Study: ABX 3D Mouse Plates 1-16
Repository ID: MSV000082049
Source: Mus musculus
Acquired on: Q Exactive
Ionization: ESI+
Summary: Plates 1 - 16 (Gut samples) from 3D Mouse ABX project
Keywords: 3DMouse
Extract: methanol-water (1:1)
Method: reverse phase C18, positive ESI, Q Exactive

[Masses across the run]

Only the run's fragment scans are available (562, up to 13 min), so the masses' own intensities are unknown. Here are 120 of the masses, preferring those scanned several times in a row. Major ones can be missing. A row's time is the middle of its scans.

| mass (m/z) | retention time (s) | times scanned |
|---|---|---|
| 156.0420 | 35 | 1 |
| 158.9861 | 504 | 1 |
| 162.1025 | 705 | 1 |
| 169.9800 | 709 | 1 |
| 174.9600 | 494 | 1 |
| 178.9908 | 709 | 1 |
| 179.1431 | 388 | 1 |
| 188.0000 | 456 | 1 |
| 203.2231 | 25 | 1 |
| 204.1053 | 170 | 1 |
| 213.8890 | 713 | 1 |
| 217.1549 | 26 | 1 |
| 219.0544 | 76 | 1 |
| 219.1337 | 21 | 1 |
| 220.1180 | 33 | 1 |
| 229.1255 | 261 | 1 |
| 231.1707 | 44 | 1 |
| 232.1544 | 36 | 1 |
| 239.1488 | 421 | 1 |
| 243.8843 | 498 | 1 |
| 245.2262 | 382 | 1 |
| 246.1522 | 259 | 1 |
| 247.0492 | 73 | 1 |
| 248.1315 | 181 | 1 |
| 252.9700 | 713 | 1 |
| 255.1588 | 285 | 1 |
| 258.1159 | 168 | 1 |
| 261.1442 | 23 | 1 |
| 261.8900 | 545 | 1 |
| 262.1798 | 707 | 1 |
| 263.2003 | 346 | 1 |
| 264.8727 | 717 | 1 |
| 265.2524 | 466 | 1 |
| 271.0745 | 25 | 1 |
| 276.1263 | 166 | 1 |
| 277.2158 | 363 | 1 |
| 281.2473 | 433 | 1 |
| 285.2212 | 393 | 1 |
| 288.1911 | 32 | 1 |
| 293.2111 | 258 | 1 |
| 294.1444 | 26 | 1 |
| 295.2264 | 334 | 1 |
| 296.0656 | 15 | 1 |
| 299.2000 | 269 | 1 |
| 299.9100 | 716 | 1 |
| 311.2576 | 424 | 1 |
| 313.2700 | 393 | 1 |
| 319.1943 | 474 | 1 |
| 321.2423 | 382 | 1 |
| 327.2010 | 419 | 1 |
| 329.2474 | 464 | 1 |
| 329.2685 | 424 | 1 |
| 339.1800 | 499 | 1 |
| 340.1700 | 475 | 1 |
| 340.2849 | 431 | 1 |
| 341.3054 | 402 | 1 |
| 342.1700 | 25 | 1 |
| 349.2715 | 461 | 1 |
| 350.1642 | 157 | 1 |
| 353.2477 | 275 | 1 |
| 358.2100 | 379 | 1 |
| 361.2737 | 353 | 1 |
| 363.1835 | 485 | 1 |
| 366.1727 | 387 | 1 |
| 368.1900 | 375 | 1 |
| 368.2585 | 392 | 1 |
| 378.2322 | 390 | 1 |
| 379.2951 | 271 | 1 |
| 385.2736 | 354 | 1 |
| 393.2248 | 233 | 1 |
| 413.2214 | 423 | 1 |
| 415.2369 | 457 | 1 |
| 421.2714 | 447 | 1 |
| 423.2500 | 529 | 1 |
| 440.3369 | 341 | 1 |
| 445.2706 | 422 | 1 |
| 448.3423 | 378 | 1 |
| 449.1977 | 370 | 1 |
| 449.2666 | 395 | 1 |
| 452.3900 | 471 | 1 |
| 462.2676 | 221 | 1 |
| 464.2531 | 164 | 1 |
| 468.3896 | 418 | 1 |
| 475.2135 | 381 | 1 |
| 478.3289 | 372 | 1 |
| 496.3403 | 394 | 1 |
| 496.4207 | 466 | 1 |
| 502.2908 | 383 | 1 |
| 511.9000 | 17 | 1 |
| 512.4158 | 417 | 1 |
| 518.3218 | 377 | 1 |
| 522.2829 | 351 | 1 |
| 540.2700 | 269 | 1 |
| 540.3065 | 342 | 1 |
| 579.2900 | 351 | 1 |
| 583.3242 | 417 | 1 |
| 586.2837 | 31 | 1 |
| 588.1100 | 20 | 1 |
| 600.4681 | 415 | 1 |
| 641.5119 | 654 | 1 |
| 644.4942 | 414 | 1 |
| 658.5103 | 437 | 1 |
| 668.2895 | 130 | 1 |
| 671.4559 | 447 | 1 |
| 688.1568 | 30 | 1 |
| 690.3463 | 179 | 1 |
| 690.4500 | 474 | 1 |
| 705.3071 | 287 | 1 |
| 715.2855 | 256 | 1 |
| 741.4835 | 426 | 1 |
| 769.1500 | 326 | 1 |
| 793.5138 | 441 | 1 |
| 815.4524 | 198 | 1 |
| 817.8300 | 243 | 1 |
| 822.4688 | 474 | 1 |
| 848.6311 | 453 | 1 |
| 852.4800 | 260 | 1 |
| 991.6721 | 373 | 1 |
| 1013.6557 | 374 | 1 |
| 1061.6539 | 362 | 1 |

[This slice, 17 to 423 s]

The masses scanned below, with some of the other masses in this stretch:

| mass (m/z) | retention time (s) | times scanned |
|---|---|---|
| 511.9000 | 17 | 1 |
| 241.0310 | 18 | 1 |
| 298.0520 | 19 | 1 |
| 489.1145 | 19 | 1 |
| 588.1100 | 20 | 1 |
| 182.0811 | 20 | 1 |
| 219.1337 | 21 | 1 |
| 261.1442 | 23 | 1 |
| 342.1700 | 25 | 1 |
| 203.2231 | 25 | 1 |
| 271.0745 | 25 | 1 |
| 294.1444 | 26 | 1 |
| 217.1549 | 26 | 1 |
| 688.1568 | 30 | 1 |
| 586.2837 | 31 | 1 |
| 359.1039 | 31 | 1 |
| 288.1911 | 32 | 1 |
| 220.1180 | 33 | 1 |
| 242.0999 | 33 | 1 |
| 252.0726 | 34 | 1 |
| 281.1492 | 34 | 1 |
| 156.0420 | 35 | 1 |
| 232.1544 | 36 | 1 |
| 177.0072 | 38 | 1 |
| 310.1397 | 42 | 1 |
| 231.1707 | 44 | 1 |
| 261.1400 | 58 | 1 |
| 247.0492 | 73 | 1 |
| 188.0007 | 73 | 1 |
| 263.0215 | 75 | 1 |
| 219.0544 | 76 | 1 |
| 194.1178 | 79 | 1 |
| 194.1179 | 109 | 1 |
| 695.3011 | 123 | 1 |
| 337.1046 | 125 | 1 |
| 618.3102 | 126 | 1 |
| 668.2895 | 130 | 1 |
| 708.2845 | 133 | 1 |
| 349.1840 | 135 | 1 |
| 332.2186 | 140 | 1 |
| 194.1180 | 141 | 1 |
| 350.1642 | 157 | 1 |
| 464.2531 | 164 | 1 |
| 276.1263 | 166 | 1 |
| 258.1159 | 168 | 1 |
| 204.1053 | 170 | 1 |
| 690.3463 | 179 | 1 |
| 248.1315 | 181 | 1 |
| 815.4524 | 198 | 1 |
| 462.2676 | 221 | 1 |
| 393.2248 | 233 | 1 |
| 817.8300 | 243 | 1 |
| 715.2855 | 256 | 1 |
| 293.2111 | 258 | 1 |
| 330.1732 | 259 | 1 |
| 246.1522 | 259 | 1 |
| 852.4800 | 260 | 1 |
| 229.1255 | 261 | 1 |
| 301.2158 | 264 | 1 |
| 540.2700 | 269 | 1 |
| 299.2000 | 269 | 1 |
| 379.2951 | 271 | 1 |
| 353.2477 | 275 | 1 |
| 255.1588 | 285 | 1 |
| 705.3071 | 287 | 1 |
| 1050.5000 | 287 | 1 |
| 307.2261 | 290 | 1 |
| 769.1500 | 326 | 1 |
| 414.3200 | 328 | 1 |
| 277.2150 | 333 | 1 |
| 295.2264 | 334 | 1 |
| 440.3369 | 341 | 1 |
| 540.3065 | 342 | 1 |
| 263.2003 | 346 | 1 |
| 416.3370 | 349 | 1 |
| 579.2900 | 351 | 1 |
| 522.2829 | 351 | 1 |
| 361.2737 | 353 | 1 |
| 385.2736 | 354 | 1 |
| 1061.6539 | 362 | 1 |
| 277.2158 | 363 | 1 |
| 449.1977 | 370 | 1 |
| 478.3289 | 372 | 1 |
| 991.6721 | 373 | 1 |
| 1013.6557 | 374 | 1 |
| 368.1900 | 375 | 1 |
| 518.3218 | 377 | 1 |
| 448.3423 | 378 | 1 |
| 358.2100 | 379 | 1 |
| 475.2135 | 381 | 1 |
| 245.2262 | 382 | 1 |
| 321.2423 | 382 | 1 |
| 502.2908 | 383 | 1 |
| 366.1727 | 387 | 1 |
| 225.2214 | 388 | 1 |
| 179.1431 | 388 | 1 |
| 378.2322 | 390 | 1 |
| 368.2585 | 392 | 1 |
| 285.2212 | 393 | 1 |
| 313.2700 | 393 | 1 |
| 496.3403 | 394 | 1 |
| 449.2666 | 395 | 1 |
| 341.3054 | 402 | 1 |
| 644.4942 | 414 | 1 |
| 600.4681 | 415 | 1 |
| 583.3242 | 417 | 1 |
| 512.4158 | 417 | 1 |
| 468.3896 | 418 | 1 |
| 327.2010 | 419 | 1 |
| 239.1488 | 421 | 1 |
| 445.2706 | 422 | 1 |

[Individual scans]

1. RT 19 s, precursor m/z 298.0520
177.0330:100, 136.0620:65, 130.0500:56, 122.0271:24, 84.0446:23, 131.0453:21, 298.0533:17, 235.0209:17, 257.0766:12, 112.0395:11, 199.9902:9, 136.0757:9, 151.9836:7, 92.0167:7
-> Cystinylglycine, NC(CSSCC(N)C(=O)NCC(=O)O)C(=O)O or a close isomer (C8H15N3O5S2, [M+H]+). Confidence 0.90. Likely class: Carboxylic acids and derivatives.
Fragment ions: 298.0533: C8H16N3O5S2+ (precursor); 235.0209: C7H11N2O3S2+ (CH5NO2 lost); 177.0330: C5H9N2O3S+ (C3H7NO2S lost); 151.9836: C3H6NO2S2+ (C5H10N2O3 lost); 136.0757: C8H10NO+; 131.0453: C4H7N2O3+ (C4H9NO2S2 lost); 130.0500: C5H8NO3+ (C3H8N2O2S2 lost); 122.0271: C3H8NO2S+ (C5H8N2O3S lost); 112.0395: C5H6NO2+ (C3H10N2O3S2 lost); 92.0167: C2H6NOS+; 84.0446: C4H6NO+

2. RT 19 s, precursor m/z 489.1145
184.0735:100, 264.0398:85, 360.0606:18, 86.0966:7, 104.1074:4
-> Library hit: Citicoline; C14H26N4O11P2; [M+H]+; C[N+](C)(C)CCOP(=O)([O-])OP(=O)(O)OCC1OC(n2ccc(N)nc2=O)C(O)C1O. Belongs to Nucleosides, nucleotides, and analogues > Pyrimidine nucleotides.
Fragment ions: 184.0735: C5H15NO4P+ phosphocholine head group; 104.1074: C5H14NO+ choline; 86.0966: C5H12N+

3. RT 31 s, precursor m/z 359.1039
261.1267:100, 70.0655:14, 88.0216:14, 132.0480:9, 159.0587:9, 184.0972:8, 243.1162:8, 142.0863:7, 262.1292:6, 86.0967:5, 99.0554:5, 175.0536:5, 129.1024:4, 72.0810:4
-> [M+H]+ of C11H23N2O7PS, probably Phosphopantetheine, CC(C)(COP(=O)(O)O)C(O)C(=O)NCCC(=O)NCCS. Confidence 0.78.
Fragment ions: 261.1267: C11H21N2O3S+ (*CC(C)(C)C(O)C(=O)NCCC(=O)NCCS); 184.0972: C9H14NO3+; 175.0536: C6H11N2O2S+ (*C(=O)NCCC(=O)NCCS); 159.0587: C6H11N2OS+; 142.0863: C7H12NO2+; 132.0480: C5H10NOS+ (*CCC(=O)NCCS); 129.1024: C6H13N2O+; 99.0554: C4H7N2O+; 88.0216: C3H6NS+; 86.0967: C5H12N+; 72.0810: C4H10N+; 70.0655: C4H8N+
Candidates for C11H23N2O7PS [M+H]+, with the chance of each: Phosphopantetheine, CC(C)(COP(=O)(O)O)C(O)C(=O)NCCC(=O)NCCS 0.78; not listed 0.22

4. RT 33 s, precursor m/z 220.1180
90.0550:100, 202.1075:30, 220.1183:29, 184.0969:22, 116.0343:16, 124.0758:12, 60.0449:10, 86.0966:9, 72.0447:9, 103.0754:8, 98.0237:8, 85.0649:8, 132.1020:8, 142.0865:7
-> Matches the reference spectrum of pantothenic acid. Formula C9H17NO5, ion [M+H]+, structure CC(C)(CO)C(O)C(=O)NCCC(=O)O. Stereochemistry is not determined. Compound class: Organooxygen compounds.
Fragment ions: 220.1183: C9H18NO5+ (precursor); 202.1075: C9H16NO4+ (H2O lost); 184.0969: C9H14NO3+ (2 H2O lost); 142.0865: C7H12NO2+ (C2H6O3 lost); 124.0758: C7H10NO+; 116.0343: C4H6NO3+ (*C(=O)NCCC(=O)O); 103.0754: C5H11O2+ (*C(O)C(C)(C)CO); 98.0237: C4H4NO2+; 90.0550: C3H8NO2+ (C6H10O3 lost); 86.0966: C5H12N+ (C4H6O5 lost); 85.0649: C5H9O+ (C4H9NO4 lost); 72.0447: C3H6NO+ (C6H12O4 lost)

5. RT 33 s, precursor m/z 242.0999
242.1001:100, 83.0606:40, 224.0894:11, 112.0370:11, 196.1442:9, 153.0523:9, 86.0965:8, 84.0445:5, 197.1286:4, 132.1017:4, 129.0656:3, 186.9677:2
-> Elutes with scan 4, and the two masses fit one molecule, C9H17NO5, as [M+H]+ there and [M+Na]+ here. So this ion is probably C9H17NNaO5+.

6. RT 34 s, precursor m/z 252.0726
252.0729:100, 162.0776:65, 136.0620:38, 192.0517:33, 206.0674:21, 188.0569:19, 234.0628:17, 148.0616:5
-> [M+H]+ of C9H9N5O4, probably 2-(9H-purin-6-ylamino)butanedioic acid, O=C(O)CC(Nc1ncnc2[nH]cnc12)C(=O)O. Confidence 0.71. Likely class: Carboxylic acids and derivatives.
Fragment ions: 252.0729: C9H10N5O4+ (precursor); 234.0628: C9H8N5O3+ (H2O lost); 206.0674: C8H8N5O2+ (CH2O2 lost); 192.0517: C7H6N5O2+ (*C(Nc1ncnc2[nH]cnc12)C(=O)O); 188.0569: C8H6N5O+ (CH2O2 + H2O lost); 162.0776: C7H8N5+ (C2H2O4 lost); 148.0616: C6H6N5+ (C3H4O4 lost); 136.0620: C5H6N5+ protonated adenine
Candidates for C9H9N5O4 [M+H]+, with the chance of each: 2-(9H-purin-6-ylamino)butanedioic acid, O=C(O)CC(Nc1ncnc2[nH]cnc12)C(=O)O 0.71; not listed 0.29

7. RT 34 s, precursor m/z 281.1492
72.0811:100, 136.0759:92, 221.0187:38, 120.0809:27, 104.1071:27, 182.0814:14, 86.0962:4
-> [M+H]+ of C14H20N2O4; probably Val-Tyr, CC(C)C(N)C(=O)NC(Cc1ccc(O)cc1)C(=O)O or a near isomer. Confidence 0.84. Likely class: Carboxylic acids and derivatives.
Fragment ions: 182.0814: C9H12NO3+ (C5H9NO lost); 136.0759: C8H10NO+ (C6H11NO3 lost); 120.0809: C8H10N+ (C6H11NO4 lost); 104.1071: C5H14NO+ (C9H7NO3 lost); 86.0962: C5H12N+ (C9H9NO4 lost); 72.0811: C4H10N+

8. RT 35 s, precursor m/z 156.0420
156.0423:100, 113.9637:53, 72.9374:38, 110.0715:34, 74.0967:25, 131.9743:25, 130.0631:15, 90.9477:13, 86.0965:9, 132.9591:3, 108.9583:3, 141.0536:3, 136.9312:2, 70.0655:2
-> Likely inorganic or metal-containing ion. This scan alone may not settle the call. Confidence 0.78.

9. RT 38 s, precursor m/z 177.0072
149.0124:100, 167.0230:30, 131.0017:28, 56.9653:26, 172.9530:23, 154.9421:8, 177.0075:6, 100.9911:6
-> Likely metal adduct ion. Confidence 0.88.

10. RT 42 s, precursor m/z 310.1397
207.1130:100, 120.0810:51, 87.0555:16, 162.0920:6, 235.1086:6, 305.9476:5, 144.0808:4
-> [M+H]+ of C14H19N3O5; a weak lead is Ser-Phe-Gly, NC(CO)C(=O)NC(Cc1ccccc1)C(=O)NCC(=O)O or something close to it. Confidence 0.53. Likely class: Polypeptides.
Fragment ions: 235.1086: C12H15N2O3+ (C2H5NO2 lost); 207.1130: C11H15N2O2+ (C3H5NO3 lost); 162.0920: C10H12NO+ (C4H8N2O4 lost); 144.0808: C10H10N+ (C4H10N2O5 lost); 120.0810: C8H10N+ (C6H10N2O5 lost); 87.0555: C3H7N2O+
Candidates for C14H19N3O5 [M+H]+, with the chance of each: Ser-Phe-Gly, NC(CO)C(=O)NC(Cc1ccccc1)C(=O)NCC(=O)O 0.49; not listed 0.51

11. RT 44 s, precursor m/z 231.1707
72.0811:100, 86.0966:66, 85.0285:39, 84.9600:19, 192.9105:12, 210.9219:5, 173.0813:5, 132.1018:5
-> C11H23N2O3+; most likely C11H22N2O3 as [M+H]+. No structure assigned. Confidence 0.99.
Fragment ions: 132.1018: C6H14NO2+ (C5H9NO lost); 86.0966: C5H12N+ (C6H11NO3 lost); 85.0285: C4H5O2+ (C7H18N2O lost); 72.0811: C4H10N+ (C7H13NO3 lost)
Candidates for C11H22N2O3 [M+H]+, with the chance of each: Valylleucine, CC(C)CC(NC(=O)C(N)C(C)C)C(=O)O 0.18; ValylIsoleucine, CCC(C)C(NC(=O)C(N)C(C)C)C(=O)O 0.08; not listed 0.74

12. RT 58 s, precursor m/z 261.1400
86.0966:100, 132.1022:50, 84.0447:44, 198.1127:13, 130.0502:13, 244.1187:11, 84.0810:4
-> Small ions: 132.1022 C6H14NO2+, 86.0966 C5H12N+, 84.0447 C4H6NO+. Often a marker: 86.0966 (leucine or isoleucine immonium), 84.0447 (glutamate or glutamine fragment); isomers are possible.

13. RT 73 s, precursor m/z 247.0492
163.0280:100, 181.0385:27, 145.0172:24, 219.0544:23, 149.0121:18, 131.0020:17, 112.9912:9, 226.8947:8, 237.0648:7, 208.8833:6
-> Likely metal adduct ion. Confidence 0.93.

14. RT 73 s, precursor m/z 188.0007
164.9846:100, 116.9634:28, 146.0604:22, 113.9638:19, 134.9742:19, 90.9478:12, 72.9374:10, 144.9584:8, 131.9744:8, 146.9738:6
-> Likely inorganic or metal-containing ion. Confidence 0.80.

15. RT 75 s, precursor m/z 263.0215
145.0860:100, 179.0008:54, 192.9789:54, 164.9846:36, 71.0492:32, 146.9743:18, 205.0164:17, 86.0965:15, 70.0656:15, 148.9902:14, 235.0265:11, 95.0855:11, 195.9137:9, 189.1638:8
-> Losses from the precursor: CO to 235.0265. Small ions: 95.0855 C7H11+, 71.0492 C4H7O+.

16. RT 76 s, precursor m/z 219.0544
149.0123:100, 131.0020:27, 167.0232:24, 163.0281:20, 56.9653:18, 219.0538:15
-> Reads as calcium adduct ion (CaC7H15O5+). Confidence 0.93.

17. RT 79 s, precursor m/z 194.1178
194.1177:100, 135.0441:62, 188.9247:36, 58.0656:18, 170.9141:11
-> [M]+ of C11H16NO2; a weak lead is (4-carboxyphenyl)methyl-trimethylazanium, C[N+](C)(C)Cc1ccc(C(=O)O)cc1 or something close to it. Confidence 0.52.
Fragment ions: 194.1177: C11H16NO2+ (precursor); 135.0441: C8H7O2+ (C3H9N lost); 58.0656: C3H8N+ (C8H8O2 lost)
Candidates for C11H16NO2 [M]+, with the chance of each: (4-carboxyphenyl)methyl-trimethylazanium, C[N+](C)(C)Cc1ccc(C(=O)O)cc1 0.43; (3-carboxyphenyl)methyl-trimethylazanium, C[N+](C)(C)Cc1cccc(C(=O)O)c1 0.03; not listed 0.54

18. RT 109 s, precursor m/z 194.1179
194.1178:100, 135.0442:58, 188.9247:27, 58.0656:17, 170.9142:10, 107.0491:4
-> [M]+ of C11H16NO2; a weak lead is (4-carboxyphenyl)methyl-trimethylazanium, C[N+](C)(C)Cc1ccc(C(=O)O)cc1 or something close to it. Confidence 0.52. Likely class: Benzene and substituted derivatives.
Fragment ions: 194.1178: C11H16NO2+ (precursor); 135.0442: C8H7O2+ (C3H9N lost); 107.0491: C7H7O+ (C4H9NO lost); 58.0656: C3H8N+ (C8H8O2 lost)
Candidates for C11H16NO2 [M]+, with the chance of each: (4-carboxyphenyl)methyl-trimethylazanium, C[N+](C)(C)Cc1ccc(C(=O)O)cc1 0.43; (3-carboxyphenyl)methyl-trimethylazanium, C[N+](C)(C)Cc1cccc(C(=O)O)c1 0.03; not listed 0.54

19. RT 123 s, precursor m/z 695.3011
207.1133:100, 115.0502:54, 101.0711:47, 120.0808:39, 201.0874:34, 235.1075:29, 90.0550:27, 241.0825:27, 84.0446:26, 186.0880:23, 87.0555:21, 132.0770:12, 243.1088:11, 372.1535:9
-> Small ions: 120.0808 C8H10N+, 115.0502 C4H7N2O2+, 101.0711 C4H9N2O+, 90.0550 C3H8NO2+, 87.0555 C3H7N2O+, 84.0446 C4H6NO+. Often a marker: 120.0808 (phenylalanine immonium), 84.0446 (glutamate or glutamine fragment); isomers are possible.

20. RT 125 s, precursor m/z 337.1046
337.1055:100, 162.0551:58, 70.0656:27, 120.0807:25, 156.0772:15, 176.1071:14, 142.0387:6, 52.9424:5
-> Small ions: 156.0772 C6H10N3O2+, 120.0807 C8H10N+, 70.0656 C4H8N+. Often a marker: 120.0807 (phenylalanine immonium), 70.0656 (proline immonium); isomers are possible.

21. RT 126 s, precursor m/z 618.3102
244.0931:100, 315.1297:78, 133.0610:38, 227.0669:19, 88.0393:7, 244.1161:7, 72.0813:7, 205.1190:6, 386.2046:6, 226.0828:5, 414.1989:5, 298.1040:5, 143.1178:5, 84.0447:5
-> C25H44N7O11+; most likely C25H43N7O11 as [M+H]+. No structure assigned. Confidence 0.89. Likely class: Carboxylic acids and derivatives.
Fragment ions: 414.1989: C17H28N5O7+; 386.2046: C16H28N5O6+; 298.1040: C12H16N3O6+; 244.1161: C7H14N7O3+; 244.0931: C9H14N3O5+; 143.1178: C7H15N2O+; 133.0610: C4H9N2O3+; 88.0393: C3H6NO2+; 84.0447: C4H6NO+; 72.0813: C4H10N+
Candidates for C25H43N7O11 [M+H]+, with the chance of each: CC(NC(=O)C(CCC(N)=O)NC(=O)C(N)CC(=O)O)C(=O)NC(C(=O)NC(CO)C(=O)NC(C(=O)O)C(C)C)C(C)C (in silico) 0.15; not listed 0.85

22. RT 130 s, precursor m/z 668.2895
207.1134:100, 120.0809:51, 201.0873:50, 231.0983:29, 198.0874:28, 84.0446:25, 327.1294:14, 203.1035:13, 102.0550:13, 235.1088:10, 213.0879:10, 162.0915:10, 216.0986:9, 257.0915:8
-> C28H42N7O12+; most likely C28H41N7O12 as [M+H]+. No structure assigned. Confidence 0.96.
Fragment ions: 257.0915: C14H13N2O3+; 235.1088: C12H15N2O3+; 207.1134: C11H15N2O2+; 201.0873: C8H13N2O4+; 198.0874: C8H12N3O3+; 162.0915: C10H12NO+; 120.0809: C8H10N+; 102.0550: C4H8NO2+; 84.0446: C4H6NO+

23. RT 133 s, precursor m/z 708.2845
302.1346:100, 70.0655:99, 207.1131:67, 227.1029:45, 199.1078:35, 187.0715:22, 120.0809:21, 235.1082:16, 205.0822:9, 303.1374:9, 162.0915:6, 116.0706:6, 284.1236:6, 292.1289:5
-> Small ions: 120.0809 C8H10N+, 116.0706 C5H10NO2+, 70.0655 C4H8N+. Often a marker: 120.0809 (phenylalanine immonium), 70.0655 (proline immonium); isomers are possible.

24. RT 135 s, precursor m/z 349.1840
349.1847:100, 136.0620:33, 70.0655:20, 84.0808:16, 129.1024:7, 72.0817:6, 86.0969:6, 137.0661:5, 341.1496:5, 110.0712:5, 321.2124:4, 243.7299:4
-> Small ions: 136.0620 C5H6N5+, 129.1024 C6H13N2O+, 110.0712 C5H8N3+, 86.0969 C5H12N+, 84.0808 C5H10N+, 70.0655 C4H8N+. Often a marker: 136.0620 (protonated adenine), 86.0969 (leucine or isoleucine immonium), 84.0808 (lysine or pipecolate immonium); isomers are possible.

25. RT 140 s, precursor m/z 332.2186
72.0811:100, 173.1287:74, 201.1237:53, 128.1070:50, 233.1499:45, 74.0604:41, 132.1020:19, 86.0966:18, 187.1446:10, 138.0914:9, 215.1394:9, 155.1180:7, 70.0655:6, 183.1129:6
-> C15H30N3O5+; most likely C15H29N3O5 as [M+H]+. No structure assigned. Confidence 0.99.
Fragment ions: 233.1499: C10H21N2O4+ (C5H9NO lost); 215.1394: C10H19N2O3+ (C5H11NO2 lost); 201.1237: C9H17N2O3+ (C6H13NO2 lost); 187.1446: C9H19N2O2+ (C6H11NO3 lost); 183.1129: C9H15N2O2+ (C6H15NO3 lost); 173.1287: C8H17N2O2+ (C7H13NO3 lost); 155.1180: C8H15N2O+ (C7H15NO4 lost); 138.0914: C8H12NO+ (C7H18N2O4 lost); 132.1020: C6H14NO2+; 128.1070: C7H14NO+; 86.0966: C5H12N+; 74.0604: C3H8NO+; 72.0811: C4H10N+; 70.0655: C4H8N+
Candidates for C15H29N3O5 [M+H]+, with the chance of each: Val-Thr-Leu, CC(C)CC(NC(=O)C(NC(=O)C(N)C(C)C)C(C)O)C(=O)O 0.16; Val-Thr-Ile, CCC(C)C(NC(=O)C(NC(=O)C(N)C(C)C)C(C)O)C(=O)O 0.06; not listed 0.78

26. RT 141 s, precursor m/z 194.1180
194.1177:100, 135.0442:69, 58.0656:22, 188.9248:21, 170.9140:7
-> [M]+ of C11H16NO2; a weak lead is (4-carboxyphenyl)methyl-trimethylazanium, C[N+](C)(C)Cc1ccc(C(=O)O)cc1 or something close to it. Confidence 0.52. Likely class: Benzene and substituted derivatives.
Fragment ions: 194.1177: C11H16NO2+ (precursor); 135.0442: C8H7O2+ (C3H9N lost); 58.0656: C3H8N+ (C8H8O2 lost)
Candidates for C11H16NO2 [M]+, with the chance of each: (4-carboxyphenyl)methyl-trimethylazanium, C[N+](C)(C)Cc1ccc(C(=O)O)cc1 0.43; (3-carboxyphenyl)methyl-trimethylazanium, C[N+](C)(C)Cc1cccc(C(=O)O)c1 0.03; not listed 0.54

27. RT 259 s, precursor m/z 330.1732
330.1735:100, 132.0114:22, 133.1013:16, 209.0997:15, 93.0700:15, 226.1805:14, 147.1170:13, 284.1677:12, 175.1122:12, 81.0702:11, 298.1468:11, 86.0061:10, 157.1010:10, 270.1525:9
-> Tentative composition C16H28NO4S+. Confidence 0.75.
Fragment ions: 330.1735: C16H28NO4S+ (precursor); 298.1468: C15H24NO3S+ (CH4O lost); 284.1677: C15H26NO2S+ (CH2O2 lost); 270.1525: C14H24NO2S+ (C2H4O2 lost); 226.1805: C13H24NO2+ (C3H4O2S lost); 209.0997: C12H17OS+ (C4H11NO3 lost); 175.1122: C12H15O+; 157.1010: C12H13+; 147.1170: C11H15+ (C5H13NO4S lost); 133.1013: C10H13+ (C6H15NO4S lost); 132.0114: C4H6NO2S+ (C12H22O2 lost); 93.0700: C7H9+; 86.0061: C3H4NS+; 81.0702: C6H9+
Candidates for C16H27NO4S [M+H]+, with the chance of each: COC(=O)CCCCCCC=CCCC1NC(C(=O)O)CS1 (in silico) 0.11; not listed 0.89

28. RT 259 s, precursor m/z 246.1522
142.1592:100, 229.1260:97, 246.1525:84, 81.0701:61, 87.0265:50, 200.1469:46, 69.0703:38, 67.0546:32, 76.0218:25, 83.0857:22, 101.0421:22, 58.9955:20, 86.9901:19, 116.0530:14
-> [M+H]+ of C12H23NO2S, probably 2-octyl-1,3-thiazolidine-4-carboxylic acid, CCCCCCCCC1NC(C(=O)O)CS1. Confidence 0.70. Likely class: Carboxylic acids and derivatives.
Fragment ions: 246.1525: C12H24NO2S+ (precursor); 229.1260: C12H21O2S+ (NH3 lost); 200.1469: C11H22NS+ (CH2O2 lost); 142.1592: C9H20N+ (C3H4O2S lost); 116.0530: C5H10NS+ (C7H14O2 lost); 101.0421: C5H9S+ (C7H15NO2 lost); 87.0265: C4H7S+ (C8H17NO2 lost); 86.9901: C3H3OS+ (C9H21NO lost); 83.0857: C6H11+ (C6H13NO2S lost); 81.0701: C6H9+ (C6H15NO2S lost); 76.0218: C2H6NS+ (C10H18O2 lost); 69.0703: C5H9+ (C7H15NO2S lost); 67.0546: C5H7+ (C7H17NO2S lost); 58.9955: C2H3S+ (C10H21NO2 lost)
Candidates for C12H23NO2S [M+H]+, with the chance of each: 2-octyl-1,3-thiazolidine-4-carboxylic acid, CCCCCCCCC1NC(C(=O)O)CS1 0.70; not listed 0.30

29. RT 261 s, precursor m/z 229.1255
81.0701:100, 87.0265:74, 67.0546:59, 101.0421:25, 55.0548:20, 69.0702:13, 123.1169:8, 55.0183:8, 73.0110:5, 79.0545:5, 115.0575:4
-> Appears at about the same time as scan 28, and together they fit one molecule, C12H23NO2S, as [M+H]+ there and [M+H-NH3]+ here. The ion is then C12H21O2S+.
Fragment ions: 123.1169: C9H15+ (C3H6O2S lost); 115.0575: C6H11S+ (C6H10O2 lost); 101.0421: C5H9S+ (C7H12O2 lost); 87.0265: C4H7S+ (C8H14O2 lost); 81.0701: C6H9+ (C6H12O2S lost); 79.0545: C6H7+ (C6H14O2S lost); 73.0110: C3H5S+ (C9H16O2 lost); 69.0702: C5H9+ (C7H12O2S lost); 67.0546: C5H7+ (C7H14O2S lost); 55.0548: C4H7+ (C8H14O2S lost); 55.0183: C3H3O+ (C9H18OS lost)

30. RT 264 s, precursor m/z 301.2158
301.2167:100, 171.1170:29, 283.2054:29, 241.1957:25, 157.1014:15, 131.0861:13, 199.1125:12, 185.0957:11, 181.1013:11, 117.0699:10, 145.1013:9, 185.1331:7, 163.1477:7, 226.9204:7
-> The ion is C20H29O2+. Confidence 1.00.
Fragment ions: 301.2167: C20H29O2+ (precursor); 283.2054: C20H27O+ (H2O lost); 241.1957: C18H25+ (C2H4O2 lost); 199.1125: C14H15O+ (C6H14O lost); 185.1331: C14H17+ (C6H12O2 lost); 185.0957: C13H13O+ (C7H16O lost); 171.1170: C13H15+ (C7H14O2 lost); 163.1477: C12H19+ (C8H10O2 lost); 157.1014: C12H13+ (C8H16O2 lost); 145.1013: C11H13+ (C9H16O2 lost); 131.0861: C10H11+ (C10H18O2 lost); 117.0699: C9H9+ (C11H20O2 lost)

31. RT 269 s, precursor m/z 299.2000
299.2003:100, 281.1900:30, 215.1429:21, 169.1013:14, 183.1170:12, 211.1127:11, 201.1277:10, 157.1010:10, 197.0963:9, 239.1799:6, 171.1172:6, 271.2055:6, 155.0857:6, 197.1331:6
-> The ion is C20H27O2+. Confidence 1.00.
Fragment ions: 299.2003: C20H27O2+ (precursor); 281.1900: C20H25O+ (H2O lost); 271.2055: C19H27O+ (CO lost); 239.1799: C18H23+ (C2H4O2 lost); 215.1429: C15H19O+ (C5H8O lost); 211.1127: C15H15O+ (C5H12O lost); 201.1277: C14H17O+ (C6H10O lost); 197.1331: C15H17+ (C5H10O2 lost); 197.0963: C14H13O+ (C6H14O lost); 183.1170: C14H15+ (C6H12O2 lost); 171.1172: C13H15+ (C7H12O2 lost); 169.1013: C13H13+ (C7H14O2 lost); 157.1010: C12H13+ (C8H14O2 lost); 155.0857: C12H11+ (C8H16O2 lost)

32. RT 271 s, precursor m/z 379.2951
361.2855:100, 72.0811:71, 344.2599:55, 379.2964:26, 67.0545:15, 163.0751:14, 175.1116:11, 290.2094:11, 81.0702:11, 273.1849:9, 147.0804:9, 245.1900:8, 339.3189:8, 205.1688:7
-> C22H39N2O3+; most likely C22H38N2O3 as [M+H]+. No structure assigned. Confidence 0.88.
Fragment ions: 379.2964: C22H39N2O3+ (precursor); 361.2855: C22H37N2O2+ (H2O lost); 344.2599: C22H34NO2+ (H2O + NH3 lost); 245.1900: C17H25O+ (C5H14N2O2 lost); 175.1116: C12H15O+; 163.0751: C10H11O2+; 147.0804: C10H11O+; 81.0702: C6H9+; 72.0811: C4H10N+; 67.0545: C5H7+

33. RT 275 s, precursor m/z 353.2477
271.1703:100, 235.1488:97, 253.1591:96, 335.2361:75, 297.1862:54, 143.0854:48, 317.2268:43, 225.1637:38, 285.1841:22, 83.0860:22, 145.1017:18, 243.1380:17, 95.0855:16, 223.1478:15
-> The ion is C24H33O2+. Confidence 0.99.
Fragment ions: 317.2268: C24H29+ (2 H2O lost); 297.1862: C20H25O2+ (C4H8 lost); 271.1703: C18H23O2+ (C6H10 lost); 253.1591: C18H21O+ (C6H12O lost); 243.1380: C16H19O2+ (C8H14 lost); 235.1488: C18H19+ (C6H14O2 lost); 225.1637: C17H21+ (C7H12O2 lost); 223.1478: C17H19+ (C7H14O2 lost); 145.1017: C11H13+; 143.0854: C11H11+; 95.0855: C7H11+; 83.0860: C6H11+

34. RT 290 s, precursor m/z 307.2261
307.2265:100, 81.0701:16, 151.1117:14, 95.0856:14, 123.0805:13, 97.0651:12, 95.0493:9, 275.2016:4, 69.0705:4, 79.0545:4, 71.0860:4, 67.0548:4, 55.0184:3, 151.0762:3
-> The ion is C19H31O3+. Confidence 0.95.
Fragment ions: 307.2265: C19H31O3+ (precursor); 275.2016: C18H27O2+ (CH4O lost); 151.1117: C10H15O+ (C9H16O2 lost); 151.0762: C9H11O2+ (C10H20O lost); 123.0805: C8H11O+ (C11H20O2 lost); 97.0651: C6H9O+; 95.0856: C7H11+; 95.0493: C6H7O+; 81.0701: C6H9+; 79.0545: C6H7+; 71.0860: C5H11+; 69.0705: C5H9+; 67.0548: C5H7+; 55.0184: C3H3O+

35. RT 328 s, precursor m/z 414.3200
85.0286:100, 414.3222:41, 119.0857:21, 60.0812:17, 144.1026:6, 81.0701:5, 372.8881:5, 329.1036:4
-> [M+H]+ of CAR 16:1;O, C23H43NO5 (rule-based lipid annotation). Only the carbons, unsaturation and extra oxygens of the chain are known.
Fragment ions: 414.3222: C23H44NO5+ (precursor); 144.1026: C7H14NO2+; 119.0857: C9H11+; 85.0286: C4H5O2+; 81.0701: C6H9+; 60.0812: C3H10N+

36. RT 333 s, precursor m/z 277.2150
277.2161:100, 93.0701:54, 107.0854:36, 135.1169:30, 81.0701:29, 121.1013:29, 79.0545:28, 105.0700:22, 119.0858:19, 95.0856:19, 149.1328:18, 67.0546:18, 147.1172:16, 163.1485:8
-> The ion is C18H29O2+. Confidence 1.00.
Fragment ions: 277.2161: C18H29O2+ (precursor); 163.1485: C12H19+ (C6H10O2 lost); 149.1328: C11H17+ (C7H12O2 lost); 147.1172: C11H15+ (C7H14O2 lost); 135.1169: C10H15+ (C8H14O2 lost); 121.1013: C9H13+ (C9H16O2 lost); 119.0858: C9H11+ (C9H18O2 lost); 107.0854: C8H11+ (C10H18O2 lost); 105.0700: C8H9+ (C10H20O2 lost); 95.0856: C7H11+ (C11H18O2 lost); 93.0701: C7H9+ (C11H20O2 lost); 81.0701: C6H9+ (C12H20O2 lost); 79.0545: C6H7+ (C12H22O2 lost); 67.0546: C5H7+

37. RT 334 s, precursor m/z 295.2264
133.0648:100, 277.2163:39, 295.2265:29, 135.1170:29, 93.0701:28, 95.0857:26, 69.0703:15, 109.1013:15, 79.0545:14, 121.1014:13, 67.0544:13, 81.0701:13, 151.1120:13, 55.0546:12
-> The ion is C18H31O3+. Confidence 1.00.
Fragment ions: 295.2265: C18H31O3+ (precursor); 277.2163: C18H29O2+ (H2O lost); 151.1120: C10H15O+ (C8H16O2 lost); 135.1170: C10H15+ (C8H16O3 lost); 133.0648: C9H9O+; 121.1014: C9H13+ (C9H18O3 lost); 109.1013: C8H13+ (C10H18O3 lost); 95.0857: C7H11+; 93.0701: C7H9+; 81.0701: C6H9+; 79.0545: C6H7+; 69.0703: C5H9+; 67.0544: C5H7+; 55.0546: C4H7+

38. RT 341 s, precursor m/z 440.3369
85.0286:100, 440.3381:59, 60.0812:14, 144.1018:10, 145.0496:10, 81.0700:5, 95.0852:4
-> [M+H]+ of CAR 18:2;O, C25H45NO5 (rule-based lipid annotation). The places of the oxygens and of any double bond are not determined.
Fragment ions: 440.3381: C25H46NO5+ (precursor); 145.0496: C6H9O4+; 144.1018: C7H14NO2+; 95.0852: C7H11+; 85.0286: C4H5O2+; 81.0700: C6H9+; 60.0812: C3H10N+

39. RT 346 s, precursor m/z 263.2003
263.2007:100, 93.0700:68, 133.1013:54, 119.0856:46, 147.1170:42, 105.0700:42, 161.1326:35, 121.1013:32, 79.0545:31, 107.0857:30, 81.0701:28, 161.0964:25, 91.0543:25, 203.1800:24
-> The ion is C17H27O2+. Confidence 1.00.
Fragment ions: 263.2007: C17H27O2+ (precursor); 203.1800: C15H23+ (C2H4O2 lost); 161.1326: C12H17+ (C5H10O2 lost); 161.0964: C11H13O+ (C6H14O lost); 147.1170: C11H15+ (C6H12O2 lost); 133.1013: C10H13+ (C7H14O2 lost); 121.1013: C9H13+ (C8H14O2 lost); 119.0856: C9H11+ (C8H16O2 lost); 107.0857: C8H11+ (C9H16O2 lost); 105.0700: C8H9+ (C9H18O2 lost); 93.0700: C7H9+ (C10H18O2 lost); 91.0543: C7H7+ (C10H20O2 lost); 81.0701: C6H9+ (C11H18O2 lost); 79.0545: C6H7+ (C11H20O2 lost)

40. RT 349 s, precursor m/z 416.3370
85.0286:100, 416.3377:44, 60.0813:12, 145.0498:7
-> acylcarnitine; CAR 16:0;O; C23H45NO5; [M+H]+. Only the carbons, unsaturation and extra oxygens of the chain are known.
Fragment ions: 416.3377: C23H46NO5+ (precursor); 145.0498: C6H9O4+; 85.0286: C4H5O2+; 60.0813: C3H10N+

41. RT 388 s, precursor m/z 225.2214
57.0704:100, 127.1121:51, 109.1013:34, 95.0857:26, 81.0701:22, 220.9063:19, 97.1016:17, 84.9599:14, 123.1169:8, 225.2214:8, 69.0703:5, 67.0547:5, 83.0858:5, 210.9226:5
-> The ion is C15H29O+. Confidence 1.00. Likely class: Fatty Acyls.
Fragment ions: 225.2214: C15H29O+ (precursor); 127.1121: C8H15O+ (C7H14 lost); 123.1169: C9H15+ (C6H14O lost); 109.1013: C8H13+ (C7H16O lost); 97.1016: C7H13+ (C8H16O lost); 95.0857: C7H11+ (C8H18O lost); 83.0858: C6H11+ (C9H18O lost); 81.0701: C6H9+ (C9H20O lost); 69.0703: C5H9+ (C10H20O lost); 67.0547: C5H7+ (C10H22O lost); 57.0704: C4H9+ (C11H20O lost)

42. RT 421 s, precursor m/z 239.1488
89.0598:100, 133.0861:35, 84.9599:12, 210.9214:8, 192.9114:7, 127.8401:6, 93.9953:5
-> The ion is C10H23O6+. Confidence 1.00. Likely class: Organooxygen compounds. Possibly formed in the source.
Fragment ions: 133.0861: C6H13O3+ (C4H10O3 lost); 89.0598: C4H9O2+ (C6H14O4 lost)

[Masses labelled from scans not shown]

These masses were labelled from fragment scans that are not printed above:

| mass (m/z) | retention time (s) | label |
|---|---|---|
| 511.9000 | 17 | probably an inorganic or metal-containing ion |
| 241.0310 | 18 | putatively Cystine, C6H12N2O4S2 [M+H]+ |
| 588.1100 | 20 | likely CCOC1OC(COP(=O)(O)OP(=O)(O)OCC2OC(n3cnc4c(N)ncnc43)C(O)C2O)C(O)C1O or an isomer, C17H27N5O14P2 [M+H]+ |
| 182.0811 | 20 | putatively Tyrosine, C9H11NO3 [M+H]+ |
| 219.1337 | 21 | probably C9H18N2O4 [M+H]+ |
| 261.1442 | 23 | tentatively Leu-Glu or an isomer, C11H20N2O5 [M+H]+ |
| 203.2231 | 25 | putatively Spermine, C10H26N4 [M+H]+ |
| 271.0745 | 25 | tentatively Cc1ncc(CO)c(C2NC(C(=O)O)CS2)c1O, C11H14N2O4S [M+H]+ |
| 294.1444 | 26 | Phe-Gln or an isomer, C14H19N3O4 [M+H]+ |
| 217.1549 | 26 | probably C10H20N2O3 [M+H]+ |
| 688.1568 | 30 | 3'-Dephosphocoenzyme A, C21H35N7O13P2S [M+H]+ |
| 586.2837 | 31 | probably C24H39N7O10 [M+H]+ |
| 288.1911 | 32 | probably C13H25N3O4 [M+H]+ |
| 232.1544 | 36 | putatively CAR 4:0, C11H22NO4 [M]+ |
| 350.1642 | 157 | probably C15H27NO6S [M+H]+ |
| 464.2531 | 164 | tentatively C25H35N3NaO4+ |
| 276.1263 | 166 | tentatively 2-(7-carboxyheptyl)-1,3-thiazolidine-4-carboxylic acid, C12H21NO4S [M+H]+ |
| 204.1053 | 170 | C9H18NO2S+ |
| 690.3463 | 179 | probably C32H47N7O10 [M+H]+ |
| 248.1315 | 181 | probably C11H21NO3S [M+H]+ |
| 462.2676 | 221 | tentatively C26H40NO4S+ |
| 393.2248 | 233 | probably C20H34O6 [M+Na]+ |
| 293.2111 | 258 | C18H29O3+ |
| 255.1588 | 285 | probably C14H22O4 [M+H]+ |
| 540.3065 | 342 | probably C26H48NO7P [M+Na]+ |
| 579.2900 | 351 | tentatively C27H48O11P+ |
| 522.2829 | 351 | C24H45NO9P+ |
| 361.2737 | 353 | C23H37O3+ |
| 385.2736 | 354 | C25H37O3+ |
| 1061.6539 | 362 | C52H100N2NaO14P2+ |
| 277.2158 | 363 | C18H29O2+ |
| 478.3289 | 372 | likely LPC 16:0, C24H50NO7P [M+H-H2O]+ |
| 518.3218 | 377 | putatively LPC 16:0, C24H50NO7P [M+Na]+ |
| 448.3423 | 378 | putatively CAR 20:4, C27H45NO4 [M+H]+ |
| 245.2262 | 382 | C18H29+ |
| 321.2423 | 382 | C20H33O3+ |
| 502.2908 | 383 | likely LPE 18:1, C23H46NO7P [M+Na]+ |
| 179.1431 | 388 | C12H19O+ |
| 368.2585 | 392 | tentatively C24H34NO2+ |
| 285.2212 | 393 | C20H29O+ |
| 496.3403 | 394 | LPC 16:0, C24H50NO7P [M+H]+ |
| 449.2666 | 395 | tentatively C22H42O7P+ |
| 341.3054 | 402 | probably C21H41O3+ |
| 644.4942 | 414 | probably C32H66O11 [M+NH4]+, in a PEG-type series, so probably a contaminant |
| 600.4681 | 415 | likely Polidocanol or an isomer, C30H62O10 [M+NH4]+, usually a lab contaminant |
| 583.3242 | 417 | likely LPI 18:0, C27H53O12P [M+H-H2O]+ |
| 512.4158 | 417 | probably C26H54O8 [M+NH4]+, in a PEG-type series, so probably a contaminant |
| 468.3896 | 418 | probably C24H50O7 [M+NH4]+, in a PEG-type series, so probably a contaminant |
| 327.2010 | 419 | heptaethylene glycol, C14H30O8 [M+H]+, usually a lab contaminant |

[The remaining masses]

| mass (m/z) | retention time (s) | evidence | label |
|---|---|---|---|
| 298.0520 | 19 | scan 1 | Cystinylglycine or an isomer, C8H15N3O5S2 [M+H]+ |
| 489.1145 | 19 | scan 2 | putatively Citicoline, C14H26N4O11P2 [M+H]+ |
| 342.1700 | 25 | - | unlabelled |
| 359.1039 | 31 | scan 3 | likely Phosphopantetheine, C11H23N2O7PS [M+H]+ |
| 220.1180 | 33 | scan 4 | putatively pantothenic acid, C9H17NO5 [M+H]+ |
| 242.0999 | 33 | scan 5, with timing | probably [M+Na]+ of the molecule that gives 220.1180 (putatively pantothenic acid) |
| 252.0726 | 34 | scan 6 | likely 2-(9H-purin-6-ylamino)butanedioic acid, C9H9N5O4 [M+H]+ |
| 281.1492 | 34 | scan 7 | likely Val-Tyr or an isomer, C14H20N2O4 [M+H]+ |
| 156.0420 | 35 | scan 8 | probably an inorganic or metal-containing ion |
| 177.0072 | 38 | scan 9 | probably a metal adduct ion |
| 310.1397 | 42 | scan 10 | tentatively Ser-Phe-Gly or an isomer, C14H19N3O5 [M+H]+ |
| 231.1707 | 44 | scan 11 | probably C11H22N2O3 [M+H]+ |
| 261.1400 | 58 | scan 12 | unlabelled |
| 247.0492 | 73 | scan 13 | probably a metal adduct ion |
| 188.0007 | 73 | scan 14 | probably an inorganic or metal-containing ion |
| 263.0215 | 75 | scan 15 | unlabelled |
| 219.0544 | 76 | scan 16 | probably a calcium adduct ion |
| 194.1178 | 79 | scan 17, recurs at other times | tentatively (4-carboxyphenyl)methyl-trimethylazanium or an isomer, C11H16NO2 [M]+, usually a lab contaminant (perhaps background, or a peak's tail) |
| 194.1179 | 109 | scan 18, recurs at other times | tentatively (4-carboxyphenyl)methyl-trimethylazanium or an isomer, C11H16NO2 [M]+, usually a lab contaminant (perhaps background, or a peak's tail) |
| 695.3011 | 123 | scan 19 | unlabelled |
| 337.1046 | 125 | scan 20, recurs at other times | unlabelled (perhaps background, or a peak's tail) |
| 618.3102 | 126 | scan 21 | probably C25H43N7O11 [M+H]+ |
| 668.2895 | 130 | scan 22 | probably C28H41N7O12 [M+H]+ |
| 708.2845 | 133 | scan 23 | unlabelled |
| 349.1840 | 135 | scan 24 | unlabelled |
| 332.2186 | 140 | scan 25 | probably C15H29N3O5 [M+H]+ |
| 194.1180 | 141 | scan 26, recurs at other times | tentatively (4-carboxyphenyl)methyl-trimethylazanium or an isomer, C11H16NO2 [M]+, usually a lab contaminant (perhaps background, or a peak's tail) |
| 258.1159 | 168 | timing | probably [M+H-H2O]+ of the molecule that gives 276.1263 (C12H21NO4S) |
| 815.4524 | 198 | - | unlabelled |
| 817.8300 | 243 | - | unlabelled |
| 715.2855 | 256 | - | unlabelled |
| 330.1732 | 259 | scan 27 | tentatively C16H28NO4S+ |
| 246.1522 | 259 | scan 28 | likely 2-octyl-1,3-thiazolidine-4-carboxylic acid, C12H23NO2S [M+H]+ |
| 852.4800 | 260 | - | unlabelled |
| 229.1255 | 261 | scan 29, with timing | probably [M+H-NH3]+ of the molecule that gives 246.1522 (likely 2-octyl-1,3-thiazolidine-4-carboxylic acid) |
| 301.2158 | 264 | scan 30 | C20H29O2+ |
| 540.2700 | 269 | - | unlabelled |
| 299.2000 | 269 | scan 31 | C20H27O2+ |
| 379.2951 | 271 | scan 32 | probably C22H38N2O3 [M+H]+ |
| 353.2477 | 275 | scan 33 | C24H33O2+ |
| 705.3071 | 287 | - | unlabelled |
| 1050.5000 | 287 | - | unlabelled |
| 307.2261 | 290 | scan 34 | C19H31O3+ |
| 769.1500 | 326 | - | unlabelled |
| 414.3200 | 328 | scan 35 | CAR 16:1;O, C23H43NO5 [M+H]+ |
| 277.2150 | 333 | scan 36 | C18H29O2+ |
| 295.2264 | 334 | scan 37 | C18H31O3+ |
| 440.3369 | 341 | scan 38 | CAR 18:2;O, C25H45NO5 [M+H]+ |
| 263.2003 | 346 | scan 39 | C17H27O2+ |
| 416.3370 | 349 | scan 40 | CAR 16:0;O, C23H45NO5 [M+H]+ |
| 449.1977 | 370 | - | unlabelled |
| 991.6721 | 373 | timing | probably [2M+H]+ of the molecule that gives 518.3218 (putatively LPC 16:0) |
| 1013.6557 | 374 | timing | probably [2M+Na]+ of the molecule that gives 518.3218 (putatively LPC 16:0) |
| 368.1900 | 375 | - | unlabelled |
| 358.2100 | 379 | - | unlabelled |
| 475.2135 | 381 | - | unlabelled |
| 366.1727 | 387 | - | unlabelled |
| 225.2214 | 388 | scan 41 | C15H29O+ |
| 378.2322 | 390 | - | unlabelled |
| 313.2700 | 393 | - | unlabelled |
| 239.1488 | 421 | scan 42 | C10H23O6+ |
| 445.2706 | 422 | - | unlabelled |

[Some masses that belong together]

- At 33 s, 2 masses probably come from one molecule, putatively pantothenic acid (C9H17NO5): 220.1180 [M+H]+ and 242.0999 [M+Na]+.
- At 166 s, 2 masses probably come from one molecule, tentatively 2-(7-carboxyheptyl)-1,3-thiazolidine-4-carboxylic acid (C12H21NO4S): 276.1263 [M+H]+ and 258.1159 [M+H-H2O]+.
- At 259 s, 2 masses probably come from one molecule, likely 2-octyl-1,3-thiazolidine-4-carboxylic acid (C12H23NO2S): 246.1522 [M+H]+ and 229.1255 [M+H-NH3]+.
- At 377 s, 3 masses probably come from one molecule, putatively LPC 16:0 (C24H50NO7P): 518.3218 [M+Na]+, 991.6721 [2M+H]+ and 1013.6557 [2M+Na]+.